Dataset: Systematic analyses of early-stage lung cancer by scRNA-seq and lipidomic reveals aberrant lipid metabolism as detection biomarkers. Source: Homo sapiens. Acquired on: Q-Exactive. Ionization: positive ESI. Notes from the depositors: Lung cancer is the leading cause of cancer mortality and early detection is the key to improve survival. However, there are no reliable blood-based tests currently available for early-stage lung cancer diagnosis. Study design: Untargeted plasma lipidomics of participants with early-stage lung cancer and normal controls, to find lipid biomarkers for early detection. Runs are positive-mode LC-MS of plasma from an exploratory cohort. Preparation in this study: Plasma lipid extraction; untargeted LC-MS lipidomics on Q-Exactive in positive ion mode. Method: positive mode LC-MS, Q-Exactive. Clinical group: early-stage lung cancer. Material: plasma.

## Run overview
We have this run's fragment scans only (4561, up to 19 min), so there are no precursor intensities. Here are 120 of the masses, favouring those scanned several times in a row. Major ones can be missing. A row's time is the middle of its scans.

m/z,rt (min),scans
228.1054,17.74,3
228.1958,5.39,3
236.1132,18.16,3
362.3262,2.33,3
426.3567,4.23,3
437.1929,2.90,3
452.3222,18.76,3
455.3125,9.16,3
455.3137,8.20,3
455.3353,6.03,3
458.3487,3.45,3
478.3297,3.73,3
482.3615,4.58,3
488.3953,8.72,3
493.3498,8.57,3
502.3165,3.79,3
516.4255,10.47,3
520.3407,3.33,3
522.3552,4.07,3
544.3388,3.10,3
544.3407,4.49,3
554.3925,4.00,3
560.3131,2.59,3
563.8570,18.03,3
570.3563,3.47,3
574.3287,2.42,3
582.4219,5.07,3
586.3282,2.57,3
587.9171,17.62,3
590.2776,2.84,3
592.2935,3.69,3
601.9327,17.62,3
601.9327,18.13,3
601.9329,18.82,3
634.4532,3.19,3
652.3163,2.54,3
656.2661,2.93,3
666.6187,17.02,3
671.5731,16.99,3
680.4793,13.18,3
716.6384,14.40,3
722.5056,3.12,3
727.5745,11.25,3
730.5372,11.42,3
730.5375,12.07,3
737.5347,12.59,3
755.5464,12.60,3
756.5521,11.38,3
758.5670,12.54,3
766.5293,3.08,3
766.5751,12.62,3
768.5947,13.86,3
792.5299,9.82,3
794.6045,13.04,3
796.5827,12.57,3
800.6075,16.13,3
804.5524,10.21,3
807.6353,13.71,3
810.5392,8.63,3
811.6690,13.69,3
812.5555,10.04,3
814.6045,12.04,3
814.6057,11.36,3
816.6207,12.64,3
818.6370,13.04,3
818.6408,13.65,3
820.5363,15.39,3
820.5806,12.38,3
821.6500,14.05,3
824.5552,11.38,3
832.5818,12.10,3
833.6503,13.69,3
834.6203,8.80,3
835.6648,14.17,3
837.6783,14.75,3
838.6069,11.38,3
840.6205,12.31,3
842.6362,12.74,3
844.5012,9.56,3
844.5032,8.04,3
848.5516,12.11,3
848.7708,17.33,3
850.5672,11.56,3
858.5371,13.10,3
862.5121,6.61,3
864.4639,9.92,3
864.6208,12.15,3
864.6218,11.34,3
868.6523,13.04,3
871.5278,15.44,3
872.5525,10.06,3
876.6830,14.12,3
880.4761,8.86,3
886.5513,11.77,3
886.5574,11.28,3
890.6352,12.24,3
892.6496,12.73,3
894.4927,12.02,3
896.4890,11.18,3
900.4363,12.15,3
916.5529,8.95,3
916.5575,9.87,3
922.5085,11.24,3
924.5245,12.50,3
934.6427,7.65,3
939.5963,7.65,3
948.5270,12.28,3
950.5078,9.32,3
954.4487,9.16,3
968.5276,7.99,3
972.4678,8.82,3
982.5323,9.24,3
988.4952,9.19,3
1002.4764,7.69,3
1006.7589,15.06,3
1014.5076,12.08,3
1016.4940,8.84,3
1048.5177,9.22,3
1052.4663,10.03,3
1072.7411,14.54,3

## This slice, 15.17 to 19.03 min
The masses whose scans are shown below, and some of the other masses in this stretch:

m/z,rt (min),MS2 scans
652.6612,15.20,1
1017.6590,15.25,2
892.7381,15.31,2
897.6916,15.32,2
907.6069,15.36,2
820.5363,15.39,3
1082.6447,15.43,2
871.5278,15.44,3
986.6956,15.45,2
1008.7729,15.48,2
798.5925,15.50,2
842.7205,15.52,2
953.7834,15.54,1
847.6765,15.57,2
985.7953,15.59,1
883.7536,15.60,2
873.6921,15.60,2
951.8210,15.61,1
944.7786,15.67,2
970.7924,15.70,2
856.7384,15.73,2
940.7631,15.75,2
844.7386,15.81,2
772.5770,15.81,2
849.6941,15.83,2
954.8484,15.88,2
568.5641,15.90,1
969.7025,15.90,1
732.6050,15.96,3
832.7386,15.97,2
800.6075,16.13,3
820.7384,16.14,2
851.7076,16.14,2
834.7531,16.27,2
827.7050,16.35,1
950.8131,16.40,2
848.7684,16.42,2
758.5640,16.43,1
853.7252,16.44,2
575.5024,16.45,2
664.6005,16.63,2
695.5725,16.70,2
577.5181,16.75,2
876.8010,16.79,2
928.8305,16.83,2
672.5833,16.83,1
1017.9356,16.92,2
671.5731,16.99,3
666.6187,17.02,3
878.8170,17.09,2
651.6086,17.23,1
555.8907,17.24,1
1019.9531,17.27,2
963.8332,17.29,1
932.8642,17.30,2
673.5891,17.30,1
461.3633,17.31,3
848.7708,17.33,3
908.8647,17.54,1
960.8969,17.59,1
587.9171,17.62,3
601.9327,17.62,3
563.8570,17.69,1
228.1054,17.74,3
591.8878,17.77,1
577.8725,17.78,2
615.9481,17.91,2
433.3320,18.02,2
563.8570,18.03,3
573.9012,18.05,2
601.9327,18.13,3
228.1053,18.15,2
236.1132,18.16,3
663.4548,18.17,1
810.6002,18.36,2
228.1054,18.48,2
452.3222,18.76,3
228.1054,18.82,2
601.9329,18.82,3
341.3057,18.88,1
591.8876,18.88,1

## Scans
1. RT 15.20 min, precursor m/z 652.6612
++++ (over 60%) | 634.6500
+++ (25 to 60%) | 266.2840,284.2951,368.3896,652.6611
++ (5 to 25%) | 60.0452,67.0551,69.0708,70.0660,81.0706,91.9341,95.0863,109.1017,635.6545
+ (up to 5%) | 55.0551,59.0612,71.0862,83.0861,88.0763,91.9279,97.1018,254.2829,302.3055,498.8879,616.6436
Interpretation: C42H85NO3, [M+H]+: Cer 42:0;O2 or an isomer (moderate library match). Compound class: ceramide.
Peak assignments: m/z 652.6611 precursor; m/z 634.6500 C42H84NO2+; m/z 616.6436 C42H82NO+; m/z 368.3896 C24H50NO+; m/z 302.3055 C18H40NO2+; m/z 284.2951 C18H38NO+; m/z 266.2840 C18H36N+; m/z 109.1017 C8H13+; m/z 97.1018 C7H13+; m/z 95.0863 C7H11+

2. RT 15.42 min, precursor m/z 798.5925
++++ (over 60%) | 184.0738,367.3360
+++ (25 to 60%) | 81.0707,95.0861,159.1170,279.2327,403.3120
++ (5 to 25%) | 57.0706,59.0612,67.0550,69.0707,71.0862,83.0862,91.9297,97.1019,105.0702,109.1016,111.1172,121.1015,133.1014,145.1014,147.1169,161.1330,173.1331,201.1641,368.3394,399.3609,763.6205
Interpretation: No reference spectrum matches. No formula scored well. Fragments with one fitting formula: 161.1330 C12H17+, 133.1014 C10H13+, 121.1015 C9H13+, 111.1172 C8H15+, 109.1016 C8H13+, 105.0702 C8H9+, 97.1019 C7H13+, 95.0861 C7H11+, 83.0862 C6H11+, 81.0707 C6H9+, 71.0862 C5H11+, 69.0707 C5H9+, 67.0550 C5H7+, 59.0612 C2H7N2+, 57.0706 C4H9+.

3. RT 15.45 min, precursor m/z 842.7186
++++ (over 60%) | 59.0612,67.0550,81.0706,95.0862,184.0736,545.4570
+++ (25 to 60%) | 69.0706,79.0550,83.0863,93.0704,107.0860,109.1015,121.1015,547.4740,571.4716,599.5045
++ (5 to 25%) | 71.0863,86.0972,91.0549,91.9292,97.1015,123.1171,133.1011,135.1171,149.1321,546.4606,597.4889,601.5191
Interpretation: The ion is best explained as C53H96NO6+.
Peak assignments: m/z 601.5191 C39H69O4+; m/z 599.5045 C39H67O4+; m/z 597.4889 C39H65O4+; m/z 571.4716 C37H63O4+; m/z 547.4740 C35H63O4+; m/z 545.4570 C35H61O4+; m/z 149.1321 C11H17+; m/z 135.1171 C10H15+; m/z 133.1011 C10H13+; m/z 123.1171 C9H15+; m/z 121.1015 C9H13+; m/z 109.1015 C8H13+; m/z 107.0860 C8H11+; m/z 97.1015 C7H13+; m/z 95.0862 C7H11+; m/z 93.0704 C7H9+; m/z 91.0549 C7H7+; m/z 86.0972 C5H12N+; m/z 83.0863 C6H11+; m/z 81.0706 C6H9+; m/z 79.0550 C6H7+; m/z 71.0863 C5H11+; m/z 69.0706 C5H9+; m/z 67.0550 C5H7+

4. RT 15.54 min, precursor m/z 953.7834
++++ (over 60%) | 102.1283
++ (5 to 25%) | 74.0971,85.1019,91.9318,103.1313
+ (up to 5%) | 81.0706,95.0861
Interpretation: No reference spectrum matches. No formula scored well. Fragments with one fitting formula: 102.1283 C6H16N+, 85.1019 C6H13+, 74.0971 C4H12N+.

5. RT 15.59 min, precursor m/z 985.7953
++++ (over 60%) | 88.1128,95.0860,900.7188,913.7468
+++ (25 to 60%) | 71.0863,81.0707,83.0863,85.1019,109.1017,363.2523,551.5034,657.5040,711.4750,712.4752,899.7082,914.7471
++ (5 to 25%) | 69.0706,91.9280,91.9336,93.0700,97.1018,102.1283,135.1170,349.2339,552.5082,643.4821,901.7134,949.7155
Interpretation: Composition C63H105N2O6+; not identified further. This ion alone may not settle the call. Confidence 0.94.
Peak assignments: m/z 914.7471 C63H96NO3+; m/z 913.7468 C59H97N2O5+; m/z 900.7188 C58H94NO6+; m/z 657.5040 C43H65N2O3+; m/z 643.4821 C42H63N2O3+; m/z 551.5034 C35H67O4+; m/z 349.2339 C16H33N2O6+; m/z 135.1170 C10H15+; m/z 109.1017 C8H13+; m/z 102.1283 C6H16N+; m/z 97.1018 C7H13+; m/z 95.0860 C7H11+; m/z 93.0700 C7H9+; m/z 88.1128 C5H14N+; m/z 85.1019 C6H13+; m/z 83.0863 C6H11+; m/z 81.0707 C6H9+; m/z 71.0863 C5H11+; m/z 69.0706 C5H9+

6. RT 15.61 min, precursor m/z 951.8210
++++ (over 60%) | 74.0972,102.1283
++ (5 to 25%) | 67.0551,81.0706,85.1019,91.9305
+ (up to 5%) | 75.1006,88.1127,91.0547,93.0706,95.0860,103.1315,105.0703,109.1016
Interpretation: Tentative composition C61H108NO6+. The selected precursor is its M+1 isotope peak. Confidence 0.74.

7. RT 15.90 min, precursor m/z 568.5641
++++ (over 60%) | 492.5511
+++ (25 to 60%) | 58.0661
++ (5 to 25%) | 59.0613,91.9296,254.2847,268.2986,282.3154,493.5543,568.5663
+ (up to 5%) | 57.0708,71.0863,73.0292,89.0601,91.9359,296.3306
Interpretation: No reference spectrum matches. Candidate ion formulas, none certain: C36H74NO3+ 0.44. Fragments with one fitting formula: 59.0613 C2H7N2+, 58.0661 C3H8N+.

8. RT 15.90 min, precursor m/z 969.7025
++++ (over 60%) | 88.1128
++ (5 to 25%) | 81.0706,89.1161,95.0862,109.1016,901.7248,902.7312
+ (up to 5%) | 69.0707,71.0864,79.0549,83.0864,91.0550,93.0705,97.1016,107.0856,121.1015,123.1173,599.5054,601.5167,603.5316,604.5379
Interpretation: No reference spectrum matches. No formula scored well. Fragments with one fitting formula: 109.1016 C8H13+, 95.0862 C7H11+, 88.1128 C5H14N+, 81.0706 C6H9+.

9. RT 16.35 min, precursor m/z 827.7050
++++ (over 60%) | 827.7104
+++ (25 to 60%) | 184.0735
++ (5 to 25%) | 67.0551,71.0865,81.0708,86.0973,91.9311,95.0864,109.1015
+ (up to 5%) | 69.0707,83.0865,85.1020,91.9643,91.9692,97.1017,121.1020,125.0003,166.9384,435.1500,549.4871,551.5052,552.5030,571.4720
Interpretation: Fragments are those of a sphingomyelin. Mass fits SM 43:2;O2, C48H95N2O6P, as [M+H]+.
Peak assignments: m/z 827.7104 precursor; m/z 184.0735 C5H15NO4P+; m/z 125.0003 C2H6O4P+; m/z 121.1020 C9H13+; m/z 109.1015 C8H13+; m/z 97.1017 C7H13+; m/z 95.0864 C7H11+; m/z 86.0973 C5H12N+; m/z 85.1020 C6H13+; m/z 83.0865 C6H11+; m/z 81.0708 C6H9+; m/z 71.0865 C5H11+; m/z 69.0707 C5H9+; m/z 67.0551 C5H7+

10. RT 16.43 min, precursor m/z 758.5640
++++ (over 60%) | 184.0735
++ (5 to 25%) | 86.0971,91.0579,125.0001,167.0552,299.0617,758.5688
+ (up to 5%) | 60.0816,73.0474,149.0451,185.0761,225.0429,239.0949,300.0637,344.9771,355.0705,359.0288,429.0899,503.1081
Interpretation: Lipid PC 34:2 (C42H80NO8P, [M+H]+); chains and positions are not fixed. Confidence 0.98.
Peak assignments: m/z 758.5688 precursor; m/z 184.0735 C5H15NO4P+; m/z 125.0001 C2H6O4P+; m/z 86.0971 C5H12N+

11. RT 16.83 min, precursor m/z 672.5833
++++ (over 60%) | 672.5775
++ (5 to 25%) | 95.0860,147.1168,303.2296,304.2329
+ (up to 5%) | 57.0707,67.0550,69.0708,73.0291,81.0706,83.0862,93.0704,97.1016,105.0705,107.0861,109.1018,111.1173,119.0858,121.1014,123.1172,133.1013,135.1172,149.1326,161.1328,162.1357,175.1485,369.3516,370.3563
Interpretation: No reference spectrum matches. No formula scored well. Fragments with one fitting formula: 135.1172 C10H15+, 123.1172 C9H15+, 121.1014 C9H13+, 119.0858 C9H11+, 111.1173 C8H15+, 109.1018 C8H13+, 107.0861 C8H11+, 105.0705 C8H9+, 97.1016 C7H13+, 95.0860 C7H11+, 93.0704 C7H9+, 83.0862 C6H11+, 81.0706 C6H9+, 69.0708 C5H9+, 67.0550 C5H7+, 57.0707 C4H9+.

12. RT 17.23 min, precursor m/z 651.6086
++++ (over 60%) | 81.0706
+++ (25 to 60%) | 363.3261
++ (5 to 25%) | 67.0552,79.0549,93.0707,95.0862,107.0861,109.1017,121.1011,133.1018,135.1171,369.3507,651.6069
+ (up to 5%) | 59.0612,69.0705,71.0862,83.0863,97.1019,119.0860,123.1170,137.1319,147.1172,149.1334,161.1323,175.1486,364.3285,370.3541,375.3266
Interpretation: A weak lead: CE 18:1, C45H78O2, [M+H]+. Confidence 0.58.
Peak assignments: m/z 651.6069 precursor; m/z 369.3507 C27H45+; m/z 363.3261 C24H43O2+; m/z 161.1323 C12H17+; m/z 135.1171 C10H15+; m/z 133.1018 C10H13+; m/z 121.1011 C9H13+; m/z 109.1017 C8H13+; m/z 107.0861 C8H11+; m/z 95.0862 C7H11+; m/z 93.0707 C7H9+; m/z 83.0863 C6H11+; m/z 81.0706 C6H9+; m/z 79.0549 C6H7+; m/z 67.0552 C5H7+

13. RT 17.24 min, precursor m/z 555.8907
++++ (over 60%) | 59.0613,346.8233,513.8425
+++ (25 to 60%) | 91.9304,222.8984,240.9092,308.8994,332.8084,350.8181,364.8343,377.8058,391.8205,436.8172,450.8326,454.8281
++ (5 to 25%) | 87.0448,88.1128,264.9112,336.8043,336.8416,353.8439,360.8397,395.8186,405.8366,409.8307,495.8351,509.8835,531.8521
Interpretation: Reads as inorganic or metal-containing ion. Confidence 0.80.

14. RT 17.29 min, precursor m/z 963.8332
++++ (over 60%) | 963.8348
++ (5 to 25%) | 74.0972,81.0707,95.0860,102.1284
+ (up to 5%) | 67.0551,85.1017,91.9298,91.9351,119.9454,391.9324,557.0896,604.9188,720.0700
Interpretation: A weak lead: HexCer 52:4;O2, C58H107NO8, [M+NH4]+. A better scan would help confirm this. Confidence 0.66.
Peak assignments: m/z 963.8348 precursor; m/z 102.1284 C6H16N+; m/z 95.0860 C7H11+; m/z 85.1017 C6H13+; m/z 81.0707 C6H9+; m/z 74.0972 C4H12N+; m/z 67.0551 C5H7+

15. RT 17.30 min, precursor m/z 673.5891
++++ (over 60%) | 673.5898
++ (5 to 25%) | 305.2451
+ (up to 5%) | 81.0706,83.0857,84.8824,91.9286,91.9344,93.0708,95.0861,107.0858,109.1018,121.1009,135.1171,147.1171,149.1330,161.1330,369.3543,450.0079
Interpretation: Comes out with scan 12, and the two masses fit one molecule, C45H78O2, as [M+H]+ there and [M+Na]+ here. The ion is then C45H78NaO2+.
Peak assignments: m/z 673.5898 precursor; m/z 369.3543 C27H45+; m/z 305.2451 C18H34NaO2+; m/z 161.1330 C12H17+; m/z 149.1330 C11H17+; m/z 147.1171 C11H15+; m/z 135.1171 C10H15+; m/z 121.1009 C9H13+; m/z 109.1018 C8H13+; m/z 107.0858 C8H11+; m/z 95.0861 C7H11+; m/z 93.0708 C7H9+; m/z 83.0857 C6H11+; m/z 81.0706 C6H9+

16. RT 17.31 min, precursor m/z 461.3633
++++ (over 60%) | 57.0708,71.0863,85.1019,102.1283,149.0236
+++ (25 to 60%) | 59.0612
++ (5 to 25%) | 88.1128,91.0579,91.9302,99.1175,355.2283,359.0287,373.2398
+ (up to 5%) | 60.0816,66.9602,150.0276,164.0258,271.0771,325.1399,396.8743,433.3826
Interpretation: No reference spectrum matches. No formula scored well. Fragments with one fitting formula: 102.1283 C6H16N+, 99.1175 C7H15+, 88.1128 C5H14N+, 85.1019 C6H13+, 71.0863 C5H11+, 59.0612 C2H7N2+, 57.0708 C4H9+.

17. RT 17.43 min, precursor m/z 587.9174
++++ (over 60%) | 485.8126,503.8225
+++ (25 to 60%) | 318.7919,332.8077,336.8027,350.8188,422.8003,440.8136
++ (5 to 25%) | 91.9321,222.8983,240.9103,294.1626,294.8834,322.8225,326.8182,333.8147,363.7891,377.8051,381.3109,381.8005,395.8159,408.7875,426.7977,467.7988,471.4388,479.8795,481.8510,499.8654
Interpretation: Reads as inorganic or metal-containing ion. Confidence 0.80.

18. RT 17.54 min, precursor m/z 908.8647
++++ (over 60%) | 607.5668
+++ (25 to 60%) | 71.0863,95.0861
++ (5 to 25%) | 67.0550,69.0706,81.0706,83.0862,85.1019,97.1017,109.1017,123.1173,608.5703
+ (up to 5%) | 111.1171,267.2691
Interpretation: triacylglycerol; TG 54:0; C57H110O6; [M+NH4]+.
Peak assignments: m/z 607.5668 C39H75O4+; m/z 267.2691 C18H35O+; m/z 123.1173 C9H15+; m/z 111.1171 C8H15+; m/z 109.1017 C8H13+; m/z 97.1017 C7H13+; m/z 95.0861 C7H11+; m/z 85.1019 C6H13+; m/z 83.0862 C6H11+; m/z 81.0706 C6H9+; m/z 71.0863 C5H11+; m/z 69.0706 C5H9+; m/z 67.0550 C5H7+

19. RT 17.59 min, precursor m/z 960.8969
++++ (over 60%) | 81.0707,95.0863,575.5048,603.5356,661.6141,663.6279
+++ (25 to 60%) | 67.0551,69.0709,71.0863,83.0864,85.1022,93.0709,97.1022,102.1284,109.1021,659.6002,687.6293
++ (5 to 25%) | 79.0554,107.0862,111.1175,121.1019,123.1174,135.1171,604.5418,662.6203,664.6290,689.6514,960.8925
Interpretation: Composition C61H118NO6+; not identified further. Confidence 0.98. Likely class: Glycerolipids.
Peak assignments: m/z 960.8925 precursor; m/z 689.6514 C45H85O4+; m/z 687.6293 C45H83O4+; m/z 663.6279 C43H83O4+; m/z 661.6141 C43H81O4+; m/z 659.6002 C43H79O4+; m/z 603.5356 C39H71O4+; m/z 575.5048 C37H67O4+; m/z 135.1171 C10H15+; m/z 123.1174 C9H15+; m/z 121.1019 C9H13+; m/z 111.1175 C8H15+; m/z 109.1021 C8H13+; m/z 107.0862 C8H11+; m/z 97.1022 C7H13+; m/z 95.0863 C7H11+; m/z 93.0709 C7H9+; m/z 85.1022 C6H13+; m/z 83.0864 C6H11+; m/z 81.0707 C6H9+; m/z 79.0554 C6H7+; m/z 71.0863 C5H11+; m/z 69.0709 C5H9+; m/z 67.0551 C5H7+

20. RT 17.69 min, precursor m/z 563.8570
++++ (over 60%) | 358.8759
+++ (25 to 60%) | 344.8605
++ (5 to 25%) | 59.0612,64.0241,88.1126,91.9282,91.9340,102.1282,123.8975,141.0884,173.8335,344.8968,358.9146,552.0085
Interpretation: Reads as inorganic or metal-containing ion. Confidence 0.80.

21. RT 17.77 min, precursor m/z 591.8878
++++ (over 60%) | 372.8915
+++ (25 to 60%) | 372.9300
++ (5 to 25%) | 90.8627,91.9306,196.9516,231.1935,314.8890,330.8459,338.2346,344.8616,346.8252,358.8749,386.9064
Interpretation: Reads as inorganic or metal-containing ion. Confidence 0.80.

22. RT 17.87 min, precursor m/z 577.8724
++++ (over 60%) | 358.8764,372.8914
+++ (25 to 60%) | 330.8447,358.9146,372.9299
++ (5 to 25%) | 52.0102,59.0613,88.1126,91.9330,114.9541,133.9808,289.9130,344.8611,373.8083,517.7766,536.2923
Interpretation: Reads as inorganic or metal-containing ion. Confidence 0.80.

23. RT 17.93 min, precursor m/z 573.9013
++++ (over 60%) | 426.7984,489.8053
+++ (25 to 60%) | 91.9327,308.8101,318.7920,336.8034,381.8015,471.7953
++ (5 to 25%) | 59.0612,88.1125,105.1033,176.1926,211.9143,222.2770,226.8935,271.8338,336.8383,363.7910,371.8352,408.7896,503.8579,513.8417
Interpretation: Reads as inorganic or metal-containing ion. Confidence 0.80.

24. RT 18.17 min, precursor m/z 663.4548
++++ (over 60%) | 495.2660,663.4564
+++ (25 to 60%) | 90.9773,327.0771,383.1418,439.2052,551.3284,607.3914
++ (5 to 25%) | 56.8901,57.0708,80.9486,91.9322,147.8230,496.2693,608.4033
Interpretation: Tentative: Tris(2,4-di-tert-butylphenyl)phosphate (C42H63O4P, [M+H]+), CC(C)(C)c1ccc(OP(=O)(Oc2ccc(C(C)(C)C)cc2C(C)(C)C)Oc2ccc(C(C)(C)C)cc2C(C)(C)C)c(C(C)(C)C)c1, or a close isomer. (Organic acids and derivatives / Organic phosphoric acids and derivatives).
Peak assignments: m/z 663.4564 precursor; m/z 607.3914 C38H56O4P+; m/z 551.3284 C34H48O4P+; m/z 495.2660 C30H40O4P+; m/z 439.2052 C26H32O4P+; m/z 383.1418 C22H24O4P+; m/z 327.0771 C18H16O4P+

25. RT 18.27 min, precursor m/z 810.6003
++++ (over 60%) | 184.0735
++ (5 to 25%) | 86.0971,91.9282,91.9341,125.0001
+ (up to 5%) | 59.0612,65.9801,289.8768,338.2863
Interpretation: [M+H]+ of PC 38:4, C46H84NO8P (rule-based lipid annotation). Sum composition; the individual chains are not resolved.
Peak assignments: m/z 184.0735 C5H15NO4P+; m/z 125.0001 C2H6O4P+; m/z 86.0971 C5H12N+

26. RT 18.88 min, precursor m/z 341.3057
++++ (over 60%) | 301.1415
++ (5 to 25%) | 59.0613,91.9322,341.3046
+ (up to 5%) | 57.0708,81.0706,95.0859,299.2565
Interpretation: Tentative composition C21H41O3+. Possibly formed in the source. Some main peaks are unassigned, so the spectrum may be mixed.

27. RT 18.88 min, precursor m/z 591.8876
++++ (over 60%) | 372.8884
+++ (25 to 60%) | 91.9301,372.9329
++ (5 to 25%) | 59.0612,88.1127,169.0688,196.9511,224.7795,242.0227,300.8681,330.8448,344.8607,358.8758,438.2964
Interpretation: Reads as inorganic or metal-containing ion. Confidence 0.80.

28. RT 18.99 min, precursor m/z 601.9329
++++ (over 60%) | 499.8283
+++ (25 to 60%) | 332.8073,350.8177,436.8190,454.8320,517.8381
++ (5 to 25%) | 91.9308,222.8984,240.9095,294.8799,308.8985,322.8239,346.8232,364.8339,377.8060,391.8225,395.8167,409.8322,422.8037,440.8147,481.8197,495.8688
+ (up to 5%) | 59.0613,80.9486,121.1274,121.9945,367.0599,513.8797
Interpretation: Reads as inorganic or metal-containing ion. Confidence 0.80.

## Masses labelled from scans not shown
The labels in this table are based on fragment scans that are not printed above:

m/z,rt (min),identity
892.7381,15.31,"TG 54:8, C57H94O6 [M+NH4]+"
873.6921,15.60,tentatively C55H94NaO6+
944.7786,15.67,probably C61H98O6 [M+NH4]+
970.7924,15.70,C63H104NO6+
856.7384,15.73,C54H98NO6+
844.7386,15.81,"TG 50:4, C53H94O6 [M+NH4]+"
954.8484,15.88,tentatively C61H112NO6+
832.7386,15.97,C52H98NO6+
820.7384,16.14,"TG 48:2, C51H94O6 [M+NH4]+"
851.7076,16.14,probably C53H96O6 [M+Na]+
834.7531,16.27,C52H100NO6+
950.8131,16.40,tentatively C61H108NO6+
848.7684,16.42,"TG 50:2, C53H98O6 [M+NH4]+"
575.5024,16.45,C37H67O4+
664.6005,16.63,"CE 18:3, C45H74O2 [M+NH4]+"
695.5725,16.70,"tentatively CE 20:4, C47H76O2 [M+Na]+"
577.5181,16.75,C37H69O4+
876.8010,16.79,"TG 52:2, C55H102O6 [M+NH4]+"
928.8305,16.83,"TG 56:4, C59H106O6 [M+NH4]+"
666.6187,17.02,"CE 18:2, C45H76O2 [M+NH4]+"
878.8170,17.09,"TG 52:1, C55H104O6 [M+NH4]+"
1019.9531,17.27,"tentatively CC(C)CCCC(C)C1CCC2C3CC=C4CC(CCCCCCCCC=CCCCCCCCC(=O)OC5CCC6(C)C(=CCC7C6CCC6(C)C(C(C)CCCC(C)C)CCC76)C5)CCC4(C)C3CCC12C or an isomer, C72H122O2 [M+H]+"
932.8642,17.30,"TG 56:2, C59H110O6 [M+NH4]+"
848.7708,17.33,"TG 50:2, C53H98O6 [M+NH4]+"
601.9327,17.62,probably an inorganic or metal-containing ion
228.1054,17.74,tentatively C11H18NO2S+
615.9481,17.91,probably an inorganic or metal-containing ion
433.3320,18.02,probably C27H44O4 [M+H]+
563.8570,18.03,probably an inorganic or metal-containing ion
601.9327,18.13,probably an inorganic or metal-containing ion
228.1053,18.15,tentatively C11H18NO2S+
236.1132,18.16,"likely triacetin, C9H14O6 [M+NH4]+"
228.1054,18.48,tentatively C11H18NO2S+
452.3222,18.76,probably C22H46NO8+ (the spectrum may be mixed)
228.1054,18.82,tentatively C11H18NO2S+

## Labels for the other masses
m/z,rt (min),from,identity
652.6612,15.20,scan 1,"tentatively Cer 42:0;O2 or an isomer, C42H85NO3 [M+H]+"
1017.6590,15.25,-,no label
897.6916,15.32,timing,probably [M+Na]+ of the molecule that gives 892.7381 (TG 54:8)
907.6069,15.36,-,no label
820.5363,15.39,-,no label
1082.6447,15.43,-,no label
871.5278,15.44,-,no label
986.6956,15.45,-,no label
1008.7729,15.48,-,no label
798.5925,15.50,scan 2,no label
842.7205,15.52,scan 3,C53H96NO6+
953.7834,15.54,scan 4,no label
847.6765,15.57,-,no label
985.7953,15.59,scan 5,probably C63H105N2O6+
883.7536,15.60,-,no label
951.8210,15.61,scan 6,perhaps an isotope peak of C61H108NO6+
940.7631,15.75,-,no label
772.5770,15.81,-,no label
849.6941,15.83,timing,probably [M+Na]+ of the molecule that gives 844.7386 (TG 50:4)
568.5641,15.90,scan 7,no label
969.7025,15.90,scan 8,no label
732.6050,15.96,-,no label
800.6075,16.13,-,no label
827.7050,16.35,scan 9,"SM 43:2;O2, C48H95N2O6P [M+H]+"
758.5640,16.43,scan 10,"PC 34:2, C42H80NO8P [M+H]+"
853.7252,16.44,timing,probably [M+Na]+ of the molecule that gives 848.7684 (TG 50:2)
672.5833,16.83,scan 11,no label
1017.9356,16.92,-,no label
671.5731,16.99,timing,probably [M+Na]+ of the molecule that gives 666.6187 (CE 18:2)
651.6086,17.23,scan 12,"tentatively CE 18:1, C45H78O2 [M+H]+"
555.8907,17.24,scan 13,probably an inorganic or metal-containing ion
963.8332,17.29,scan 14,"tentatively HexCer 52:4;O2, C58H107NO8 [M+NH4]+"
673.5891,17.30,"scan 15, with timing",probably [M+Na]+ of the molecule that gives 651.6086 (tentatively CE 18:1)
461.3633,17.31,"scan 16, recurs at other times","no label (perhaps background, or a peak's tail)"
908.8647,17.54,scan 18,"TG 54:0, C57H110O6 [M+NH4]+"
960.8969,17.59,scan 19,C61H118NO6+
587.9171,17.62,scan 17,probably an inorganic or metal-containing ion
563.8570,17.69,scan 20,probably an inorganic or metal-containing ion
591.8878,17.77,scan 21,probably an inorganic or metal-containing ion
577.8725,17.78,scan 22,probably an inorganic or metal-containing ion
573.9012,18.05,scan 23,probably an inorganic or metal-containing ion
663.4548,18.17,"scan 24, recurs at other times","tentatively Tris(2,4-di-tert-butylphenyl)phosphate or an isomer, C42H63O4P [M+H]+, usually a lab contaminant (perhaps background, or a peak's tail)"
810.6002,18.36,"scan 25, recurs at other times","PC 38:4, C46H84NO8P [M+H]+ (perhaps background, or a peak's tail)"
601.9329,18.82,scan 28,probably an inorganic or metal-containing ion
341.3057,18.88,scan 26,tentatively C21H41O3+ (the spectrum may be mixed)
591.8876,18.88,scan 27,probably an inorganic or metal-containing ion

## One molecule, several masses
- At 15.31 min, 2 masses probably come from one molecule, TG 54:8 (C57H94O6): 892.7381 [M+NH4]+ and 897.6916 [M+Na]+.
- At 15.81 min, 2 masses probably come from one molecule, TG 50:4 (C53H94O6): 844.7386 [M+NH4]+ and 849.6941 [M+Na]+.
- At 16.42 min, 2 masses probably come from one molecule, TG 50:2 (C53H98O6): 848.7684 [M+NH4]+ and 853.7252 [M+Na]+.
- At 17.02 min, 2 masses probably come from one molecule, CE 18:2 (C45H76O2): 666.6187 [M+NH4]+ and 671.5731 [M+Na]+.
- At 17.23 min, 2 masses probably come from one molecule, tentatively CE 18:1 (C45H78O2): 651.6086 [M+H]+ and 673.5891 [M+Na]+.